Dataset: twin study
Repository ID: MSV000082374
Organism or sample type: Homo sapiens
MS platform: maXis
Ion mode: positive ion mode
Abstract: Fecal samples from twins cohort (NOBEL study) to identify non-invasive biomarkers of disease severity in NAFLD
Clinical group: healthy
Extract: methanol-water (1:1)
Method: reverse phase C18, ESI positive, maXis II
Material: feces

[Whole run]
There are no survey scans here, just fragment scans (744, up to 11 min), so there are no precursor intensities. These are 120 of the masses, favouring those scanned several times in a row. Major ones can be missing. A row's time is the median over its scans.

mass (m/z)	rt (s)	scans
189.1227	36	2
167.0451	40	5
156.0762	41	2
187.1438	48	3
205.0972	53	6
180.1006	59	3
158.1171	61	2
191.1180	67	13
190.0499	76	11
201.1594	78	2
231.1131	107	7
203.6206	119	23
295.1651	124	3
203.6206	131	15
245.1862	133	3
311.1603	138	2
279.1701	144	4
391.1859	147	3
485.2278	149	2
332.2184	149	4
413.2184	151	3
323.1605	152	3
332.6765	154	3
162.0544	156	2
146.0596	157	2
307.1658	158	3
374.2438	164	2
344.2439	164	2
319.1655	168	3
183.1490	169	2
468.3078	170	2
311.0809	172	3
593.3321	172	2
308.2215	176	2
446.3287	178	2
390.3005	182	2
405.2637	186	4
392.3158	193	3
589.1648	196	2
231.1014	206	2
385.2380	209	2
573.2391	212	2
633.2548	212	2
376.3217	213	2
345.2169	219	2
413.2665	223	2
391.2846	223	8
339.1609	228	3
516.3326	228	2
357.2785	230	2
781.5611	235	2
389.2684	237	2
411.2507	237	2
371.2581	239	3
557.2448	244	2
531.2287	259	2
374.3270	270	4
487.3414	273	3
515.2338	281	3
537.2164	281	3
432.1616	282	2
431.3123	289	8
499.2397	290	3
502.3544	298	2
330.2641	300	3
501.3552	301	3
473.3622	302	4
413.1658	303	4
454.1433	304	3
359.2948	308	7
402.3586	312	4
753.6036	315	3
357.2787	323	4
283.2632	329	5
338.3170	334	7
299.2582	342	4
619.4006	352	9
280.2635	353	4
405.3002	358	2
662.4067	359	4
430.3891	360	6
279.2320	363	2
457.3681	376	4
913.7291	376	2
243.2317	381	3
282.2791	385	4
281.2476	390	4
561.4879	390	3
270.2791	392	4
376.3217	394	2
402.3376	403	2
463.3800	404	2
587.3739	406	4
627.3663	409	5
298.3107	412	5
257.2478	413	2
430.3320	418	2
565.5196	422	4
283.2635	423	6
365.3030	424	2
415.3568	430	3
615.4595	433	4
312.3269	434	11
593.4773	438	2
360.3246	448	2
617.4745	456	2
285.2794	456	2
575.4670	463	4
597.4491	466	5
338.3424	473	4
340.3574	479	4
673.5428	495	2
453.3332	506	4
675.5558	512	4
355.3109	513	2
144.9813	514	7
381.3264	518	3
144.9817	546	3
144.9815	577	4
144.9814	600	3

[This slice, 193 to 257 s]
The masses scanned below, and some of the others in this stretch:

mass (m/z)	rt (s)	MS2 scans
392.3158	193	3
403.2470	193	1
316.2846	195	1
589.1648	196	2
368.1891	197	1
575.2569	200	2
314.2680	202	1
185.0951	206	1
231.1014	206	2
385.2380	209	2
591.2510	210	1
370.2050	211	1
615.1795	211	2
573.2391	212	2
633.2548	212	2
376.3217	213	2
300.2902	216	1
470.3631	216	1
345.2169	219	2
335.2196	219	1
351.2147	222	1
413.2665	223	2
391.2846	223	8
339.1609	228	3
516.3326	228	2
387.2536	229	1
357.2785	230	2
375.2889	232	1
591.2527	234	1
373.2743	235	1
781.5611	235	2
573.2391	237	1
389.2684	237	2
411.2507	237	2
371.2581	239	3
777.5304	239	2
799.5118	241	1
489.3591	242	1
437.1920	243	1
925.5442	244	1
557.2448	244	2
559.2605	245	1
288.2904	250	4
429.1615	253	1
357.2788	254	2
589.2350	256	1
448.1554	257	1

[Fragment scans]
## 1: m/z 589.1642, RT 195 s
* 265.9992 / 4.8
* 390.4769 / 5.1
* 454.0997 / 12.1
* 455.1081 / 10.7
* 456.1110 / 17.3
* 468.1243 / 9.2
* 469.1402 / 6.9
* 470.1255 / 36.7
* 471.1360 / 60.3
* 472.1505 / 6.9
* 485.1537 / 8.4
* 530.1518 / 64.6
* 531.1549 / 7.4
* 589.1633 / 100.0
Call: No confident formula. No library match.

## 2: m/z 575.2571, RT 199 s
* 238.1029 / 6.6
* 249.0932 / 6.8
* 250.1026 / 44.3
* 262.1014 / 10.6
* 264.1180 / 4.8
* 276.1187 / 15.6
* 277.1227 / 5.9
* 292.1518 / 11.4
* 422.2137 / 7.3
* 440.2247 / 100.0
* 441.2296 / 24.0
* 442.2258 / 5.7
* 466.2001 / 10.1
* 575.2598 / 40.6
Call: para-Hydroxyatorvastatin, CC(C)c1c(C(=O)Nc2ccc(O)cc2)c(-c2ccccc2)c(-c2ccc(F)cc2)n1CCC(O)CC(O)CC(=O)O or a close isomer (C33H35FN2O6, [M+H]+). Class: Pyrroles.
Possible structures for C33H35FN2O6 [M+H]+ (probability): para-Hydroxyatorvastatin, CC(C)c1c(C(=O)Nc2ccc(O)cc2)c(-c2ccccc2)c(-c2ccc(F)cc2)n1CCC(O)CC(O)CC(=O)O (0.48); ortho-Hydroxyatorvastatin, CC(C)c1c(C(=O)Nc2ccccc2O)c(-c2ccccc2)c(-c2ccc(F)cc2)n1CCC(O)CC(O)CC(=O)O (0.12); none of these (0.40)
Peak assignments: m/z 238.1029 C16H13FN+; m/z 250.1026 C17H13FN+; m/z 262.1014 C18H13FN+; m/z 264.1180 C18H15FN+; m/z 276.1187 C19H15FN+; m/z 292.1518 C16H22NO4+; m/z 575.2598 C33H36FN2O6+ (precursor)

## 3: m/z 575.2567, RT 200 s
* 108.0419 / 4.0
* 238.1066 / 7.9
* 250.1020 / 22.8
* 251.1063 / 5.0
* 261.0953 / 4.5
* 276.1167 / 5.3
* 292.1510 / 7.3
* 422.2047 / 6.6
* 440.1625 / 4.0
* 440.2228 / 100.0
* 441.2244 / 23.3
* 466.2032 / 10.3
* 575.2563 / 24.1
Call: Formula C33H35FN2O6, ion [M+H]+. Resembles para-Hydroxyatorvastatin (c1(O)ccc(NC(=O)c2c(-c3ccccc3)c(-c3ccc(F)cc3)n(CCC(O)CC(O)CC(=O)O)c2C(C)C)cc1) but not peak for peak; possibly an isomer. The spectrum does not separate it from ortho-Hydroxyatorvastatin (CC(C)c1c(C(=O)Nc2ccccc2O)c(-c2ccccc2)c(-c2ccc(F)cc2)n1CCC(O)CC(O)CC(=O)O).
Peak assignments: m/z 250.1020 C17H13FN+; m/z 276.1167 C19H15FN+; m/z 575.2563 C33H36FN2O6+ (precursor)

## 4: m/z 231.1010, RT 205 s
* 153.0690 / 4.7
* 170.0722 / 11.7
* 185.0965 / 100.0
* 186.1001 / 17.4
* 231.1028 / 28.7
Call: Ion C14H15O3+, likely [M+H]+ of C14H14O3; structure open. Class: Naphthalenes.
Peak assignments: m/z 153.0690 C12H9+ (C2H6O3 lost); m/z 170.0722 C12H10O+•; m/z 185.0965 C13H13O+ (CH2O2 lost); m/z 231.1028 C14H15O3+ (precursor)

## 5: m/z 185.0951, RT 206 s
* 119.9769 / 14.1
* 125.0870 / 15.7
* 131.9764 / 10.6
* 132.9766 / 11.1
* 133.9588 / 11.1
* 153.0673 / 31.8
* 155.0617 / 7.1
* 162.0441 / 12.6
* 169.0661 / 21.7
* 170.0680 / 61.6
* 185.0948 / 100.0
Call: Composition C13H13O+; not identified further. Possibly formed in the source. Much of the strong signal is not assigned to this ion.

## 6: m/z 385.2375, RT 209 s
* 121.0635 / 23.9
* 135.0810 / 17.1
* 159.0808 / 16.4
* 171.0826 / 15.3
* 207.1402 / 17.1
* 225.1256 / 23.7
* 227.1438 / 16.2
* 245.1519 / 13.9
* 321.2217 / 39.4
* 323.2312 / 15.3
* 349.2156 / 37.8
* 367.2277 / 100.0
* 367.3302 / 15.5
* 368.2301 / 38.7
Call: Composition C24H33O4+; not identified further.
Peak assignments: m/z 121.0635 C8H9O+; m/z 159.0808 C11H11O+; m/z 225.1256 C16H17O+ (C8H16O3 lost); m/z 245.1519 C16H21O2+ (C8H12O2 lost); m/z 321.2217 C23H29O+ (CH2O2 + H2O lost); m/z 349.2156 C24H29O2+ (2 H2O lost); m/z 367.2277 C24H31O3+ (H2O lost)

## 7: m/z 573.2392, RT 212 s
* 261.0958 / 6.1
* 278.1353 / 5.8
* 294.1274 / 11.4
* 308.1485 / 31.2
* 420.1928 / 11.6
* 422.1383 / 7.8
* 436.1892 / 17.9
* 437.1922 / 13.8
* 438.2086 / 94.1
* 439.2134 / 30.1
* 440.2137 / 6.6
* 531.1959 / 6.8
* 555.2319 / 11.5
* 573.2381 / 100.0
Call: Ion C33H34FN2O6+, likely [M+H]+ of C33H33FN2O6; structure open. Class: Pyrroles.

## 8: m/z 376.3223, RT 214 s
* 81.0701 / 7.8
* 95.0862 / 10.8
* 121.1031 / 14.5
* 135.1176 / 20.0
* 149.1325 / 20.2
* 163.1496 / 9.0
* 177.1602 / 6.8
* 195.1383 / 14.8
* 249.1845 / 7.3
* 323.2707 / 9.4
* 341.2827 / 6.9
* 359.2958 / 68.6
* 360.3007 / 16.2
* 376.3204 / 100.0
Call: Composition C24H42NO2+; not identified further. A better scan would help confirm this.

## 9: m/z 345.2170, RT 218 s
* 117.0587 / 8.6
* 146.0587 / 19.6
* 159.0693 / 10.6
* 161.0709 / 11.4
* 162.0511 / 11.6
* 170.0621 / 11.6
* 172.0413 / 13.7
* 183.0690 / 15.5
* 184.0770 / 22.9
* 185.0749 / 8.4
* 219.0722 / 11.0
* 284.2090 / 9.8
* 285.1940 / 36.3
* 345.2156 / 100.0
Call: Losses from the precursor: C2H4O2 to 285.1940. No confident formula. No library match.

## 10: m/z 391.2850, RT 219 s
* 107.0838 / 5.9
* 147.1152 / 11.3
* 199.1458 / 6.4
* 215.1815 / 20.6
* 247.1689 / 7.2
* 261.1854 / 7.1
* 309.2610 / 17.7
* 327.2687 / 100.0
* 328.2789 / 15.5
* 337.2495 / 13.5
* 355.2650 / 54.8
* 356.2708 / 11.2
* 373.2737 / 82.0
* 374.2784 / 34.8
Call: Tentatively 12-Ketolithocholic acid, CC(CCC(=O)O)C1CCC2C3CCC4CC(O)CCC4(C)C3CC(=O)C12C (C24H38O4, [M+H]+). Class: Steroids and steroid derivatives.
Possible structures for C24H38O4 [M+H]+ (probability): 12-Ketolithocholic acid, CC(CCC(=O)O)C1CCC2C3CCC4CC(O)CCC4(C)C3CC(=O)C12C (0.56); CC(CCC(=O)O)C1CCC2C3CCC4CCCCC4(C)C3C(=O)C(O)C12C (0.07); 3beta-Hydroxy-11-oxo-5beta-cholan-24-oic Acid, CC(CCC(=O)O)C1CCC2C3CCC4CC(O)CCC4(C)C3C(=O)CC12C (0.04); 3a,7k-chenodeoxy-cholic-acid, CC(CCC(=O)O)C1CCC2C3C(=O)CC4CC(O)CCC4(C)C3CCC12C (0.04); 7beta-Hydroxy-12-oxo-5beta-cholan-24-oic Acid, CC(CCC(=O)O)C1CCC2C3C(O)CC4CCCCC4(C)C3CC(=O)C12C (0.04); none of these (0.25)
Peak assignments: m/z 147.1152 C11H15+; m/z 247.1689 C16H23O2+ (C8H16O2 lost); m/z 261.1854 C17H25O2+ (C7H14O2 lost); m/z 327.2687 C23H35O+ (CH2O2 + H2O lost); m/z 337.2495 C24H33O+ (3 H2O lost); m/z 373.2737 C24H37O3+ (H2O lost)

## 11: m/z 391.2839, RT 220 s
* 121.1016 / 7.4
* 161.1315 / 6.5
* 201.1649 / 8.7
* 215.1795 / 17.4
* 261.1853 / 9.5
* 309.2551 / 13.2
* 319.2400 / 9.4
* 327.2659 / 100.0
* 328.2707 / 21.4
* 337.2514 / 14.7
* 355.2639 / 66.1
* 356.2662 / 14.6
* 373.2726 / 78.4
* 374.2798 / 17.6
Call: Level 3: C24H38O4 | [M+H]+ | 12-Ketolithocholic acid or isomer | CC(CCC(=O)O)C1CCC2C3CCC4CC(O)CCC4(C)C3CC(=O)C12C. Belongs to Lipids and lipid-like molecules > Steroids and steroid derivatives.
Peak assignments: m/z 121.1016 C9H13+; m/z 161.1315 C12H17+; m/z 215.1795 C16H23+ (C8H16O4 lost); m/z 261.1853 C17H25O2+ (C7H14O2 lost); m/z 309.2551 C23H33+; m/z 319.2400 C24H31+; m/z 327.2659 C23H35O+ (CH2O2 + H2O lost); m/z 337.2514 C24H33O+ (3 H2O lost); m/z 355.2639 C24H35O2+ (2 H2O lost); m/z 373.2726 C24H37O3+ (H2O lost)

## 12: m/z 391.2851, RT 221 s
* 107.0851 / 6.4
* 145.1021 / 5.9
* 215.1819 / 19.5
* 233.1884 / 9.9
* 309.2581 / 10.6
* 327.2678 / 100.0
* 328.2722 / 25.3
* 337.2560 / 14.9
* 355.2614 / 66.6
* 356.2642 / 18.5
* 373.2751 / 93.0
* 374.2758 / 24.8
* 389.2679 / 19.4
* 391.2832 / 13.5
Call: Composition C24H39O4+; not identified further. A better scan would help confirm this.

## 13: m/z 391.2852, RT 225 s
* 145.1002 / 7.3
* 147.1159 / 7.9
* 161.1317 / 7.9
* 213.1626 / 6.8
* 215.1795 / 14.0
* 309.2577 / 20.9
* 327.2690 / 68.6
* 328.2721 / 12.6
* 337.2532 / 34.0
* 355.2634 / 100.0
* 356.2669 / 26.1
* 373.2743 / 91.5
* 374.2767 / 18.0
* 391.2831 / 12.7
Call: [M+H]+ of C24H38O4. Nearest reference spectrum 12-Ketolithocholic acid, CC(CCC(=O)O)C1CCC2C3CCC4CC(O)CCC4(C)C3CC(=O)C12C; the fit is partial, so an isomer is as likely. Belongs to Lipids and lipid-like molecules / Steroids and steroid derivatives.
Peak assignments: m/z 145.1002 C11H13+; m/z 147.1159 C11H15+; m/z 161.1317 C12H17+; m/z 213.1626 C16H21+ (C8H18O4 lost); m/z 215.1795 C16H23+ (C8H16O4 lost); m/z 309.2577 C23H33+; m/z 327.2690 C23H35O+ (CH2O2 + H2O lost); m/z 337.2532 C24H33O+ (3 H2O lost); m/z 355.2634 C24H35O2+ (2 H2O lost); m/z 373.2743 C24H37O3+ (H2O lost); m/z 391.2831 C24H39O4+ (precursor)

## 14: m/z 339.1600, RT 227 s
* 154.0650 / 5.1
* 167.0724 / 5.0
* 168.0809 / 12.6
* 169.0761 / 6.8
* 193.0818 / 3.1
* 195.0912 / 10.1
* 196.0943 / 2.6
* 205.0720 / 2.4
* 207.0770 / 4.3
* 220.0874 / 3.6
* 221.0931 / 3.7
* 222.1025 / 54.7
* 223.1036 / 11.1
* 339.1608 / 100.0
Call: Ion C22H19N4+, likely [M+H]+ of C22H18N4; structure open. Class: Indoles and derivatives.
Possible structures for C22H18N4 [M+H]+ (probability): 2,5-bis(3-indolylmethyl)pyrazine, c1ccc2c(Cc3cnc(Cc4c[nH]c5ccccc45)cn3)c[nH]c2c1 (0.45); none of these (0.55)
Peak assignments: m/z 154.0650 C11H8N+ (C11H11N3 lost); m/z 168.0809 C12H10N+ (C10H9N3 lost); m/z 169.0761 C11H9N2+ (C11H10N2 lost); m/z 195.0912 C13H11N2+ (C9H8N2 lost); m/z 220.0874 C14H10N3+ (C8H9N lost); m/z 222.1025 C14H12N3+ (C8H7N lost); m/z 339.1608 C22H19N4+ (precursor)

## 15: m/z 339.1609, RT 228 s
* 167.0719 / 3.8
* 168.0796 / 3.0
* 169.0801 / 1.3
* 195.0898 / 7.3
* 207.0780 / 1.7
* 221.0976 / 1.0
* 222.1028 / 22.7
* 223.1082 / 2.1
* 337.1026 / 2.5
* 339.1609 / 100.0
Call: Ion C22H19N4+, likely [M+H]+ of C22H18N4; structure open. Class: Indoles and derivatives.
Possible structures for C22H18N4 [M+H]+ (probability): 2,5-bis(3-indolylmethyl)pyrazine, c1ccc2c(Cc3cnc(Cc4c[nH]c5ccccc45)cn3)c[nH]c2c1 (0.45); none of these (0.55)
Peak assignments: m/z 167.0719 C12H9N+•; m/z 168.0796 C12H10N+ (C10H9N3 lost); m/z 195.0898 C13H11N2+ (C9H8N2 lost); m/z 222.1028 C14H12N3+ (C8H7N lost); m/z 339.1609 C22H19N4+ (precursor)

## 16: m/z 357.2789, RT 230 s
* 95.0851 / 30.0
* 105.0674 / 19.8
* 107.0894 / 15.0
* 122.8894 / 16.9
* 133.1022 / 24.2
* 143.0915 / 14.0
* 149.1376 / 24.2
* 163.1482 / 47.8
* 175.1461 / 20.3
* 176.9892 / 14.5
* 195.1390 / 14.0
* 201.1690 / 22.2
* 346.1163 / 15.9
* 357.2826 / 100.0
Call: By mass alone: 163.1482 C12H19+, 143.0915 C5H11N4O+, 95.0851 C7H11+. No confident formula. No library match.

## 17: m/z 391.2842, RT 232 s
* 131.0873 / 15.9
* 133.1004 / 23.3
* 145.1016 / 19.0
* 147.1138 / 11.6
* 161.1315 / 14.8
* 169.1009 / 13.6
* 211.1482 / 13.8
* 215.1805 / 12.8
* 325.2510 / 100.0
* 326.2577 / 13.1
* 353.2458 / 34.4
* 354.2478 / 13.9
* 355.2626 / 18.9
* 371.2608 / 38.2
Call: Likely 12-Ketolithocholic acid, CC(CCC(=O)O)C1CCC2C3CCC4CC(O)CCC4(C)C3CC(=O)C12C or a close isomer (C24H38O4, [M+H]+). Class: Steroids and steroid derivatives.
Possible structures for C24H38O4 [M+H]+ (probability): 12-Ketolithocholic acid, CC(CCC(=O)O)C1CCC2C3CCC4CC(O)CCC4(C)C3CC(=O)C12C (0.31); none of these (0.69)
Peak assignments: m/z 133.1004 C10H13+; m/z 145.1016 C11H13+; m/z 161.1315 C12H17+; m/z 169.1009 C13H13+; m/z 211.1482 C16H19+; m/z 325.2510 C23H33O+; m/z 326.2577 C23H34O+•; m/z 355.2626 C24H35O2+ (2 H2O lost)

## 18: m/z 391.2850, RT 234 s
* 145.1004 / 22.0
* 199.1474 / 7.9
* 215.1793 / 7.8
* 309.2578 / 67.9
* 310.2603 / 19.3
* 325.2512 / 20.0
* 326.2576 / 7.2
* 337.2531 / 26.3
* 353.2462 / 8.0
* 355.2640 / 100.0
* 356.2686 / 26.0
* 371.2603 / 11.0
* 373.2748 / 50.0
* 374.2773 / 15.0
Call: [M+H]+ of C24H38O4. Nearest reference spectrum 12-Ketolithocholic acid, C1CC2(C)C(CCC3C2CC(=O)C2(C)C(C(C)CCC(=O)O)CCC32)CC1O; the fit is partial, so an isomer is as likely. Compound class: Steroids and steroid derivatives.
Peak assignments: m/z 145.1004 C11H13+; m/z 199.1474 C15H19+ (C9H20O4 lost); m/z 215.1793 C16H23+ (C8H16O4 lost); m/z 309.2578 C23H33+; m/z 337.2531 C24H33O+ (3 H2O lost); m/z 355.2640 C24H35O2+ (2 H2O lost); m/z 373.2748 C24H37O3+ (H2O lost)

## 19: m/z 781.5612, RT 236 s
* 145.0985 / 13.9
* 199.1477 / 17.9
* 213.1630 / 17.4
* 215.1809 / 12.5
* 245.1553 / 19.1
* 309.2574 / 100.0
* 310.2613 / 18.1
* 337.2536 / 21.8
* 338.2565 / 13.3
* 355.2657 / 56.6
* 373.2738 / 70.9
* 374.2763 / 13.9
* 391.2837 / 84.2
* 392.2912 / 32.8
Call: Composition C48H77O8+; not identified further. Class: Steroids and steroid derivatives.
Peak assignments: m/z 199.1477 C15H19+; m/z 213.1630 C16H21+; m/z 309.2574 C23H33+; m/z 373.2738 C24H37O3+; m/z 391.2837 C24H39O4+; m/z 392.2912 C24H40O4+•

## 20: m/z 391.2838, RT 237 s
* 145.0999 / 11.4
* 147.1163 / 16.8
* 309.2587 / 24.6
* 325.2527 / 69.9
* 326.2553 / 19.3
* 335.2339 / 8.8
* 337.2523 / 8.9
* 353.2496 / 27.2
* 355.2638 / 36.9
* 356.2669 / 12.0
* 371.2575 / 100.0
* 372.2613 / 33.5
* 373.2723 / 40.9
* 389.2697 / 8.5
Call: Composition C24H39O4+; not identified further.

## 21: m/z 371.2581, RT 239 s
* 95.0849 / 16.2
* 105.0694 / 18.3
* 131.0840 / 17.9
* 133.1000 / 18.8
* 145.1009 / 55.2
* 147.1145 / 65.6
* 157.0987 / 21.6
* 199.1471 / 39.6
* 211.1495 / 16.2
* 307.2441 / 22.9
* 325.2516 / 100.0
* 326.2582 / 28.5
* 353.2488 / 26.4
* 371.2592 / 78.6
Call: Composition C24H35O3+; not identified further. A better scan would help confirm this.
Peak assignments: m/z 95.0849 C7H11+; m/z 105.0694 C8H9+; m/z 133.1000 C10H13+; m/z 145.1009 C11H13+; m/z 199.1471 C15H19+ (C9H16O3 lost); m/z 325.2516 C23H33O+ (CH2O2 lost); m/z 326.2582 C23H34O+•; m/z 371.2592 C24H35O3+ (precursor)

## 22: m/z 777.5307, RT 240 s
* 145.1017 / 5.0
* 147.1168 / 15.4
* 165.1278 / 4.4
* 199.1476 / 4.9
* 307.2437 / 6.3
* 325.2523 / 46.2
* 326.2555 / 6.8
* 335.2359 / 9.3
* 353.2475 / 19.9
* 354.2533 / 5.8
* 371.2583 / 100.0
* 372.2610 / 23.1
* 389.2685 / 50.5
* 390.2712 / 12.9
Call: Composition C48H73O8+; not identified further. Class: Steroids and steroid derivatives.
Peak assignments: m/z 145.1017 C11H13+; m/z 147.1168 C11H15+; m/z 165.1278 C11H17O+; m/z 199.1476 C15H19+; m/z 325.2523 C23H33O+; m/z 335.2359 C24H31O+; m/z 353.2475 C24H33O2+; m/z 371.2583 C24H35O3+; m/z 389.2685 C24H37O4+

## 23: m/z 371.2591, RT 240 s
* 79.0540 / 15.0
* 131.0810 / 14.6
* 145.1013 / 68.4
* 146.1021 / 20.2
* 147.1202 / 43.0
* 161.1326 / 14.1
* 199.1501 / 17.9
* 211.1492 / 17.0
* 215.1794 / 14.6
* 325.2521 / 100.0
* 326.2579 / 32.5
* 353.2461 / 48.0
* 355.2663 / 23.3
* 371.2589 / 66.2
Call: Composition C24H35O3+; not identified further.
Peak assignments: m/z 79.0540 C6H7+; m/z 145.1013 C11H13+; m/z 161.1326 C12H17+; m/z 215.1794 C16H23+ (C8H12O3 lost); m/z 325.2521 C23H33O+ (CH2O2 lost); m/z 353.2461 C24H33O2+ (H2O lost); m/z 371.2589 C24H35O3+ (precursor)

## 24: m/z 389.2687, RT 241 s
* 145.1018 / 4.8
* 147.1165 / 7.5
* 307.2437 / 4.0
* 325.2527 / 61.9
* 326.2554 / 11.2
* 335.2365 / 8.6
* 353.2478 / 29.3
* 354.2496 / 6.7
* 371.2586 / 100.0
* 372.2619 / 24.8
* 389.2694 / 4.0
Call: Composition C24H37O4+; not identified further. Class: Steroids and steroid derivatives.
Peak assignments: m/z 147.1165 C11H15+; m/z 325.2527 C23H33O+ (CH2O2 + H2O lost); m/z 335.2365 C24H31O+ (3 H2O lost); m/z 353.2478 C24H33O2+ (2 H2O lost); m/z 371.2586 C24H35O3+ (H2O lost); m/z 389.2694 C24H37O4+ (precursor)

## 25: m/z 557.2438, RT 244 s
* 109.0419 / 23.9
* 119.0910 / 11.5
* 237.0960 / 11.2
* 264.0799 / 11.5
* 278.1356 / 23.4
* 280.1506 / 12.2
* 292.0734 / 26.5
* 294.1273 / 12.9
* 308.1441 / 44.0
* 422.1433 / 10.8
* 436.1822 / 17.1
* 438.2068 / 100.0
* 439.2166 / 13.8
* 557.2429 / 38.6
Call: Tentative composition C33H34FN2O5+. This ion alone may not settle the call.
Peak assignments: m/z 436.1822 C30H25FO2+•; m/z 557.2429 C33H34FN2O5+ (precursor)

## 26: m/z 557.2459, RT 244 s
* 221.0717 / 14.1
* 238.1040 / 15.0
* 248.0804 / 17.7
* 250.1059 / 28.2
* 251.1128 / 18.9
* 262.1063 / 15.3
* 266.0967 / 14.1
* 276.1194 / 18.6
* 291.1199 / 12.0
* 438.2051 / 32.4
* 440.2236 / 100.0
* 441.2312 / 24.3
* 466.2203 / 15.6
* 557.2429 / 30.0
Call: Tentative composition C33H34FN2O5+.
Possible structures for C33H33FN2O5 [M+H]+ (probability): CC(C)c1c(C(=O)Nc2ccccc2)c(-c2ccccc2)c(-c2ccc(F)cc2)n1CCC(O)CC(=O)CC(=O)O (0.15); CC(C)c1c(C(=O)Nc2ccccc2)c(-c2ccccc2)c(-c2ccc(F)cc2)n1CCC(=O)CC(O)CC(=O)O (0.03); CC(CO)c1c(C(=O)Nc2ccccc2)c(-c2ccccc2)c(-c2ccc(F)cc2)n1CCC(O)CC=CC(=O)O (in silico) (0.03); none of these (0.79)
Peak assignments: m/z 221.0717 C11H10FN2O2+; m/z 248.0804 C9H13FN2O5+•; m/z 250.1059 C13H16NO4+; m/z 251.1128 C13H17NO4+•; m/z 291.1199 C16H19O5+; m/z 557.2429 C33H34FN2O5+ (precursor)

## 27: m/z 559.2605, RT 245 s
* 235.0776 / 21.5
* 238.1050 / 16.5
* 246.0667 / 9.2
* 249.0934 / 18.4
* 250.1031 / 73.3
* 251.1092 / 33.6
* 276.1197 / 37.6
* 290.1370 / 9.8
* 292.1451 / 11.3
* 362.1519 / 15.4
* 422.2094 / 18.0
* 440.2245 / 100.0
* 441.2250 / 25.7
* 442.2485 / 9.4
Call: Ion C33H36FN2O5+, likely [M+H]+ of C33H35FN2O5; structure open. Class: Pyrroles.
Peak assignments: m/z 235.0776 C16H10FN+•; m/z 238.1050 C12H16NO4+; m/z 249.0934 C17H12FN+•; m/z 250.1031 C17H13FN+

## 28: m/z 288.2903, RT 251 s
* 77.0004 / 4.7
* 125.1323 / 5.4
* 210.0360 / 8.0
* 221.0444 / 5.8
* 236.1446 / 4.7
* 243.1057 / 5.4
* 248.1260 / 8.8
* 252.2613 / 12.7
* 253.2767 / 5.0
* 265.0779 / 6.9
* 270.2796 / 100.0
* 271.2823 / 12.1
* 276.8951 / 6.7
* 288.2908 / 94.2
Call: Losses from the precursor: H2O to 270.2796. Candidate ion formulas, none certain: C17H38NO2+ 0.61. Top candidate: [M+H]+ of C17H37NO2. If C17H38NO2+: fragment formulas: 270.2796 C17H36NO+, 125.1323 C9H17+. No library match.

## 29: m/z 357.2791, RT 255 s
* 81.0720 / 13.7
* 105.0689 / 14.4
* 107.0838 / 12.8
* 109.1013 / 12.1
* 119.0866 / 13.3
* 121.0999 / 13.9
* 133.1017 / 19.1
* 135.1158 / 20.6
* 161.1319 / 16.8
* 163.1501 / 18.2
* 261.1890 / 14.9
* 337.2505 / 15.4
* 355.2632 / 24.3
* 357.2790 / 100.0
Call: Composition C24H37O2+; not identified further.

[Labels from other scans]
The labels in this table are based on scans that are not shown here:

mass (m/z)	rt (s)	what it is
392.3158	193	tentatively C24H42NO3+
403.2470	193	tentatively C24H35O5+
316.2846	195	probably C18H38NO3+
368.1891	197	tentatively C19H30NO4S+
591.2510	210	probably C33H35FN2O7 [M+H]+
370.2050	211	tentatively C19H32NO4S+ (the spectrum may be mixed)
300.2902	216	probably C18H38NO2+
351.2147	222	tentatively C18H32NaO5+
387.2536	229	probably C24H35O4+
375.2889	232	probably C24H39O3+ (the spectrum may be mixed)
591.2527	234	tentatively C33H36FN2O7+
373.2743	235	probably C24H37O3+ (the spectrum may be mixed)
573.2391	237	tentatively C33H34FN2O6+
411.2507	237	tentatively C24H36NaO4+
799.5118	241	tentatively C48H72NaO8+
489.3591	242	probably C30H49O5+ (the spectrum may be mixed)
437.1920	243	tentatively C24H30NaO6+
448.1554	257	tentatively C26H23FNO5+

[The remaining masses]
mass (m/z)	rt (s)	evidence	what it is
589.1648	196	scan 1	not assigned
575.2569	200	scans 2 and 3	para-Hydroxyatorvastatin or an isomer, C33H35FN2O6 [M+H]+
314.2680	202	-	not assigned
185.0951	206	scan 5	probably C13H13O+ (the spectrum may be mixed)
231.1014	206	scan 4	probably C14H14O3 [M+H]+
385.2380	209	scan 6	C24H33O4+
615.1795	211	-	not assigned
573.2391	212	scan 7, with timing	probably [M+H-H2O]+ of the molecule that gives 591.2510 (C33H35FN2O7)
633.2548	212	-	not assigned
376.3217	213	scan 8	probably C24H42NO2+
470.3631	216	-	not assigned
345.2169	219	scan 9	not assigned
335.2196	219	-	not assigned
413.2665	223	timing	probably [M+Na]+ of the molecule that gives 391.2846 (likely 12-Ketolithocholic acid or an isomer)
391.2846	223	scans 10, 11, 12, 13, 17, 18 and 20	likely 12-Ketolithocholic acid or an isomer, C24H38O4 [M+H]+
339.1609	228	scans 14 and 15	probably C22H18N4 [M+H]+
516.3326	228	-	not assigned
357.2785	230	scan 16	not assigned
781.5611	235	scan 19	C48H77O8+
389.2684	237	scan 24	C24H37O4+
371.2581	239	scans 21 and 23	probably C24H35O3+
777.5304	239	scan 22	C48H73O8+
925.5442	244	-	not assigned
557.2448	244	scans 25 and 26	tentatively C33H34FN2O5+
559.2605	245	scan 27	probably C33H35FN2O5 [M+H]+
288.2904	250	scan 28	not assigned
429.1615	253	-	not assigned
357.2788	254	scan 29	probably C24H37O2+
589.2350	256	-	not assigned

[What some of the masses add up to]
- At 210 s, 2 masses probably come from one molecule, C33H35FN2O7: 591.2510 [M+H]+ and 573.2391 [M+H-H2O]+.
- At 223 s, 2 masses probably come from one molecule, likely 12-Ketolithocholic acid or an isomer (C24H38O4): 391.2846 [M+H]+ and 413.2665 [M+Na]+.